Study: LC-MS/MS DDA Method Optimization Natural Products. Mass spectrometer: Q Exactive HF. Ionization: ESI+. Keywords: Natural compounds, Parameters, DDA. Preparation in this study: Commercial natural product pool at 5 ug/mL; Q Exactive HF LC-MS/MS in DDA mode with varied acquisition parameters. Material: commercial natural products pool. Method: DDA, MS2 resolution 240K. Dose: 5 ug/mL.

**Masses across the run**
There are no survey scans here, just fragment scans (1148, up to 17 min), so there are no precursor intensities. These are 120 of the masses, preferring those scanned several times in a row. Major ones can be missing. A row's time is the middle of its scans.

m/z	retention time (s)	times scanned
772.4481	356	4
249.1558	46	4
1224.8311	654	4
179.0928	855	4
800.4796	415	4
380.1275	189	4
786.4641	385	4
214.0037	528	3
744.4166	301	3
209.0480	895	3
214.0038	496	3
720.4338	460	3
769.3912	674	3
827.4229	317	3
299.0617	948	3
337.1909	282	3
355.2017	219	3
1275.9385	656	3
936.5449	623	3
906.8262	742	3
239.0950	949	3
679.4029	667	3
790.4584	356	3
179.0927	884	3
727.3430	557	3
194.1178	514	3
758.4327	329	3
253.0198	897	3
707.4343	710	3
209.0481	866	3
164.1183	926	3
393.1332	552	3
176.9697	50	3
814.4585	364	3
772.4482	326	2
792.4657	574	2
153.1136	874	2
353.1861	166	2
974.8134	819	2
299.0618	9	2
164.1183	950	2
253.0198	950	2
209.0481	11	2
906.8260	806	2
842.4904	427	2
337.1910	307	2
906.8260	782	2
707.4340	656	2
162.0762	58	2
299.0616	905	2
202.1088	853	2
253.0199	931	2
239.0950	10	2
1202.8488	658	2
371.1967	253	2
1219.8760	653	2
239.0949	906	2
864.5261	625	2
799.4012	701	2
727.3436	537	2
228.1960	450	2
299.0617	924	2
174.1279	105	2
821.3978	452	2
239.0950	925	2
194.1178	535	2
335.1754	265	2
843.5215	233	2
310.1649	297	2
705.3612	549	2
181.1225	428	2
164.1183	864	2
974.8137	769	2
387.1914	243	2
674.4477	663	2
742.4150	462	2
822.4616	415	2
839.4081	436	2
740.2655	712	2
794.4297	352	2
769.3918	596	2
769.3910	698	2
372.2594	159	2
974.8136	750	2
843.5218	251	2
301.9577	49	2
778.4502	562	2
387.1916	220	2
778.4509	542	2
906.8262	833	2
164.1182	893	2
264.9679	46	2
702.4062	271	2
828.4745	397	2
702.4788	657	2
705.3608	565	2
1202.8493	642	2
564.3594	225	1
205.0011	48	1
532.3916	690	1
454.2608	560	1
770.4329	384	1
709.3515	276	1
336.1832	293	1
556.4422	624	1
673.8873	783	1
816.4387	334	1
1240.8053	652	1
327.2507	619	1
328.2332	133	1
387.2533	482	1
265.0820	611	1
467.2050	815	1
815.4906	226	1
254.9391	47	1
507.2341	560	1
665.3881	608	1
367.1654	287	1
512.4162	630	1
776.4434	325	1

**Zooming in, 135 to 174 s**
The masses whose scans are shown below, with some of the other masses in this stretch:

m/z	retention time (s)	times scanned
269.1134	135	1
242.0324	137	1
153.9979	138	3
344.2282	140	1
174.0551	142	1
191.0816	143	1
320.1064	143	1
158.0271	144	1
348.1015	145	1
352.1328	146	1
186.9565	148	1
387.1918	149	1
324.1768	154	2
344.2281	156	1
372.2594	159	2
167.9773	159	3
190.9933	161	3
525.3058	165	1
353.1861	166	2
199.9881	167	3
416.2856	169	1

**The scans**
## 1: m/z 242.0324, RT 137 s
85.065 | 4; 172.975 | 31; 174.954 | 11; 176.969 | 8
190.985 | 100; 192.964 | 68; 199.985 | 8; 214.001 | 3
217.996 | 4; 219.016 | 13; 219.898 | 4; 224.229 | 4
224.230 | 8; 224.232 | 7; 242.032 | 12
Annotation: Likely inorganic or metal-containing ion. Estimated probability 0.80.

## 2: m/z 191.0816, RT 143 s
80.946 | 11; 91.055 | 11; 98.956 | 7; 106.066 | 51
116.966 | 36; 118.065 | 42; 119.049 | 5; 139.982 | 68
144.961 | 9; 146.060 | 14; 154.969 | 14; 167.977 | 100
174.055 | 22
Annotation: The ion is C10H11N2O2+. Much of the strong signal is not assigned to this ion.

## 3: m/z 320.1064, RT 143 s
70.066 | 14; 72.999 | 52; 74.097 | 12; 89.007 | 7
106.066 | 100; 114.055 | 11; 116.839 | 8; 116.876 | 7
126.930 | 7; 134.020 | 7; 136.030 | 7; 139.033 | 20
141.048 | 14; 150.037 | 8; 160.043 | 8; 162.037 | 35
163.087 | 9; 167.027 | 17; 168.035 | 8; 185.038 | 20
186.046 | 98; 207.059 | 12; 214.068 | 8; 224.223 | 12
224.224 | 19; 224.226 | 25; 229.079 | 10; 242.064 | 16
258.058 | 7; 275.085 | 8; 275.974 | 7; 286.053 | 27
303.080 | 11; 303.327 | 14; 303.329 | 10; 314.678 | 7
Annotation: C15H18N3O3S+; most likely C15H17N3O3S as [M+H]+. No structure assigned. Estimated probability 0.83.
Fragment ions: 70.066 C4H8N+ | 74.097 C4H12N+ | 106.066 C7H8N+ | 114.055 C5H8NO2+ | 139.033 C6H7N2S+ | 141.048 C6H9N2S+ | 150.037 C8H8NS+ | 160.043 C6H10NO2S+ | 162.037 C9H8NS+ | 163.087 C9H11N2O+ | 167.027 C7H7N2OS+ | 185.038 C7H9N2O2S+ | 186.046 C7H10N2O2S+• | 207.059 C10H11N2OS+ | 214.068 C13H12NS+ | 229.079 C13H13N2S+ | 242.064 C14H12NOS+ | 258.058 C14H12NO2S+ | 275.085 C14H15N2O2S+ | 303.080 C15H15N2O3S+

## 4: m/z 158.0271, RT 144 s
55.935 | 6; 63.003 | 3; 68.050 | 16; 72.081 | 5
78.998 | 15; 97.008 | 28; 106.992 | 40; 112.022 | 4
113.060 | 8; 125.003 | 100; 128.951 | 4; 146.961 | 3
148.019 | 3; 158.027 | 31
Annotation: The ion is C6H8NO2S+. This scan alone may not settle the call.

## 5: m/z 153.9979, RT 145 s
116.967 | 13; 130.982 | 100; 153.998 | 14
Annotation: Likely inorganic or metal-containing ion. Estimated probability 0.80.

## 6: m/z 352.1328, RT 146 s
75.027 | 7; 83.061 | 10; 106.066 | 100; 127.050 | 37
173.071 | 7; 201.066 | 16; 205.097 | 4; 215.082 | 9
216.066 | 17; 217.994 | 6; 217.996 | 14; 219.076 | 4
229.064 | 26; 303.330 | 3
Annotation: Ranked ion formulas (unconfirmed): C16H22N3O4S+ 0.66. Under C16H22N3O4S+: fragments: 229.064 C9H13N2O3S+, 219.076 C11H11N2O3+, 216.066 C12H10NO3+, 215.082 C12H11N2O2+, 205.097 C11H13N2O2+, 201.066 C11H9N2O2+, 173.071 C10H9N2O+, 127.050 C5H7N2O2+, 106.066 C7H8N+, 83.061 C4H7N2+, 75.027 C3H7S+.

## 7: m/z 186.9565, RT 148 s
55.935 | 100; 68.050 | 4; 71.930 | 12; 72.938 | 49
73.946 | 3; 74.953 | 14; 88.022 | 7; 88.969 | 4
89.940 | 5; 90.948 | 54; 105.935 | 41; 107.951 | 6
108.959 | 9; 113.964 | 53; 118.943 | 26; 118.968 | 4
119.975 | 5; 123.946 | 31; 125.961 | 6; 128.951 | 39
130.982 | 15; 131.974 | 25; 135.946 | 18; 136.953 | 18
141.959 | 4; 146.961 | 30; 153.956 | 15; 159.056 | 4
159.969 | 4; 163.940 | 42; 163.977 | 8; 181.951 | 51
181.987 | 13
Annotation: Likely inorganic or metal-containing ion. Estimated probability 0.80.

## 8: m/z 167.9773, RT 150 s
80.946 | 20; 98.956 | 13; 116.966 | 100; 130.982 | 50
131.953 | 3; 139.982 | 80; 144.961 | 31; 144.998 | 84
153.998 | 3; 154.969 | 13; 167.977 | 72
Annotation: Likely inorganic or metal-containing ion. Estimated probability 0.80.

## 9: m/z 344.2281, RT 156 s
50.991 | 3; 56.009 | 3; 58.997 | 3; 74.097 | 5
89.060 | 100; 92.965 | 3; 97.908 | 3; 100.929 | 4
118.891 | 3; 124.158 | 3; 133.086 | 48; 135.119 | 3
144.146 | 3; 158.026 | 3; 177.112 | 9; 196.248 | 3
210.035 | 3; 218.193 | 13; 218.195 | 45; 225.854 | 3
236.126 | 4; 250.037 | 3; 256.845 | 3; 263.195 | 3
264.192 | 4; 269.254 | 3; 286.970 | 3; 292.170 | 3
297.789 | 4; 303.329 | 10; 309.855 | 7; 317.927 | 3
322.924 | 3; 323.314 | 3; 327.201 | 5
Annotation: [M+NH4]+ of C14H30O8; best candidate, uncertain: heptaethylene glycol, OCCOCCOCCOCCOCCOCCOCCO. Estimated probability 0.56.
Chance of each structure for C14H30O8 [M+NH4]+: heptaethylene glycol, OCCOCCOCCOCCOCCOCCOCCO 56% | none of these 44%
Fragment ions: 89.060 C4H9O2+ | 133.086 C6H13O3+ | 177.112 C8H17O4+ | 327.201 C14H31O8+

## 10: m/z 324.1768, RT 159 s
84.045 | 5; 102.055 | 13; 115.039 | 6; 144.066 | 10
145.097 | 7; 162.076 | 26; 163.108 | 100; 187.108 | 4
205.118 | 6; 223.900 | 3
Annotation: C12H26N3O7+; most likely C12H25N3O7 as [M+H]+. No structure assigned. Estimated probability 0.99. Likely class: Organooxygen compounds.
Chance of each structure for C12H25N3O7 [M+H]+: 4-O-(6-Amino-6-deoxy-glucopyranosyl)-2-deoxy-streptamine, NCC1OC(OC2C(N)CC(N)C(O)C2O)C(O)C(O)C1O 27% | Paromamine, NC1CC(N)C(OC2OC(CO)C(O)C(O)C2N)C(O)C1O 21% | Tobramycin, fragment AB or degraded, NC1CC(N)C(OC2OC(CO)C(O)C(N)C2O)C(O)C1O 10% | none of these 42%
Fragment ions: 84.045 C4H6NO+ | 102.055 C4H8NO2+ | 115.039 C5H7O3+ | 144.066 C6H10NO3+ | 145.097 C6H13N2O2+ | 162.076 C6H12NO4+ | 163.108 C6H15N2O3+ | 205.118 C8H17N2O4+

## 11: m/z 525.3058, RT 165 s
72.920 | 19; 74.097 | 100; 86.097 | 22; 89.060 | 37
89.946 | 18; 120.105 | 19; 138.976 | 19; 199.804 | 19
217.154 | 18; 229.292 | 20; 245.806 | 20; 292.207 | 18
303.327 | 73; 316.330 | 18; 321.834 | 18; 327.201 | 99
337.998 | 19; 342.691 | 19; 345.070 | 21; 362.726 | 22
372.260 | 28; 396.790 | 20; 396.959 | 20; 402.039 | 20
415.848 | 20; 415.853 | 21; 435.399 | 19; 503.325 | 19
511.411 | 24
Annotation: Small ions: 89.060 C4H9O2+, 86.097 C5H12N+. Often a marker: 89.060 (polyethylene glycol unit), 86.097 (leucine or isoleucine immonium); isomers are possible.

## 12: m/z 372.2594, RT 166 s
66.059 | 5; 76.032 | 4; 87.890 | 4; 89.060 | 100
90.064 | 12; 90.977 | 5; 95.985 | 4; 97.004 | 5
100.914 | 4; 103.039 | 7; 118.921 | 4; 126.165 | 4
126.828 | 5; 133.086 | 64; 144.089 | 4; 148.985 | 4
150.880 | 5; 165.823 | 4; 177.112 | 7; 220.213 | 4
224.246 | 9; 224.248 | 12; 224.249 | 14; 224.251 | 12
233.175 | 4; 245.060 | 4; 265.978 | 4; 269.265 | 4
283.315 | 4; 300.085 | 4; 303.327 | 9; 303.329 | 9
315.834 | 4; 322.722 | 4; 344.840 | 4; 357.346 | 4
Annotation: C16H38NO8+; most likely C16H34O8 as [M+NH4]+. No structure assigned. This scan alone may not settle the call. Estimated probability 0.90.
Chance of each structure for C16H34O8 [M+NH4]+: CCOCCOCCOCCOCCOCCOCCOCCO 15% | CC(C)(C)OOCCOCCOCCOCCOCCOCCO (in silico) 7% | none of these 78%
Fragment ions: 89.060 C4H9O2+ | 103.039 C4H7O3+ | 133.086 C6H13O3+ | 177.112 C8H17O4+

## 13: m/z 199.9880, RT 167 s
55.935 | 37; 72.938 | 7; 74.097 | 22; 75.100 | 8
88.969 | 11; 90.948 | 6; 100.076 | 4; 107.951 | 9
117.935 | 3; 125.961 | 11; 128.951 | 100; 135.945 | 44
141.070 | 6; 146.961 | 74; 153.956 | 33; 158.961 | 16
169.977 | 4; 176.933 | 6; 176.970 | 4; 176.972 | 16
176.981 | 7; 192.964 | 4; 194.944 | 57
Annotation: Likely inorganic or metal-containing ion. Estimated probability 0.80.

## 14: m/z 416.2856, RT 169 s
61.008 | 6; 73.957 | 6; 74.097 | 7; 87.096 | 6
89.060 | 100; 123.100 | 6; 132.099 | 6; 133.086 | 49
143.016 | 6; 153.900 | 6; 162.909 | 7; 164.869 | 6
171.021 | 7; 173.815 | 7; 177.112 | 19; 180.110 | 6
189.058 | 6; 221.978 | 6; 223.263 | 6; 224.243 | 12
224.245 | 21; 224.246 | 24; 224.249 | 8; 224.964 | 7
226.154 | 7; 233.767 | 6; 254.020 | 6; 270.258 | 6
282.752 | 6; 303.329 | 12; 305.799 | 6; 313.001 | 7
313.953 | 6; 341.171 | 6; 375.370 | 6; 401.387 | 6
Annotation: C18H42NO9+; most likely C18H38O9 as [M+NH4]+. No structure assigned. Estimated probability 0.78. Likely class: Organooxygen compounds. This scan alone may not settle the call.
Chance of each structure for C18H38O9 [M+NH4]+: 3,6,9,12,15,18,21,24-octaoxahexacosan-1-ol, CCOCCOCCOCCOCCOCCOCCOCCOCCO 30% | none of these 70%
Fragment ions: 89.060 C4H9O2+ | 133.086 C6H13O3+ | 177.112 C8H17O4+

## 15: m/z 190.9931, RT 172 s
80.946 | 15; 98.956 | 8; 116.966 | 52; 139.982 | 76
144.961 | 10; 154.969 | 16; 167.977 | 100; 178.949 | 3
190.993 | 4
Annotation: Likely inorganic or metal-containing ion. Estimated probability 0.80.

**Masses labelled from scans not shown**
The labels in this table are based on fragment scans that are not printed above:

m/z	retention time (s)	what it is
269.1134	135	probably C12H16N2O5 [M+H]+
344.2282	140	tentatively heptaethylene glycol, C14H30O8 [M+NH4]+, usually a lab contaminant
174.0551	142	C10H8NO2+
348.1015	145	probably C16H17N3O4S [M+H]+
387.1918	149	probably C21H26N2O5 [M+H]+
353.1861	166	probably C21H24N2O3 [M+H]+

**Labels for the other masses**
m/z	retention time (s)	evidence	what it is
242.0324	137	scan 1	probably an inorganic or metal-containing ion
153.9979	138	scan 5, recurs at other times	probably an inorganic or metal-containing ion (perhaps background, or a peak's tail)
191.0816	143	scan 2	probably C10H11N2O2+ (the spectrum may be mixed)
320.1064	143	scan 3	probably C15H17N3O3S [M+H]+
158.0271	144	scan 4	probably C6H8NO2S+
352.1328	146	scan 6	no label
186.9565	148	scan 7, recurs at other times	probably an inorganic or metal-containing ion (perhaps background, or a peak's tail)
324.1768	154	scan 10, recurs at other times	probably C12H25N3O7 [M+H]+ (perhaps background, or a peak's tail)
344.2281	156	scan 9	tentatively heptaethylene glycol, C14H30O8 [M+NH4]+, usually a lab contaminant
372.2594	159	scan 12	probably C16H34O8 [M+NH4]+
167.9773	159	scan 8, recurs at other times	probably an inorganic or metal-containing ion (perhaps background, or a peak's tail)
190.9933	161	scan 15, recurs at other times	probably an inorganic or metal-containing ion (perhaps background, or a peak's tail)
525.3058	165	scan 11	no label
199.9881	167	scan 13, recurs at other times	probably an inorganic or metal-containing ion (perhaps background, or a peak's tail)
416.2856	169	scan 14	probably C18H38O9 [M+NH4]+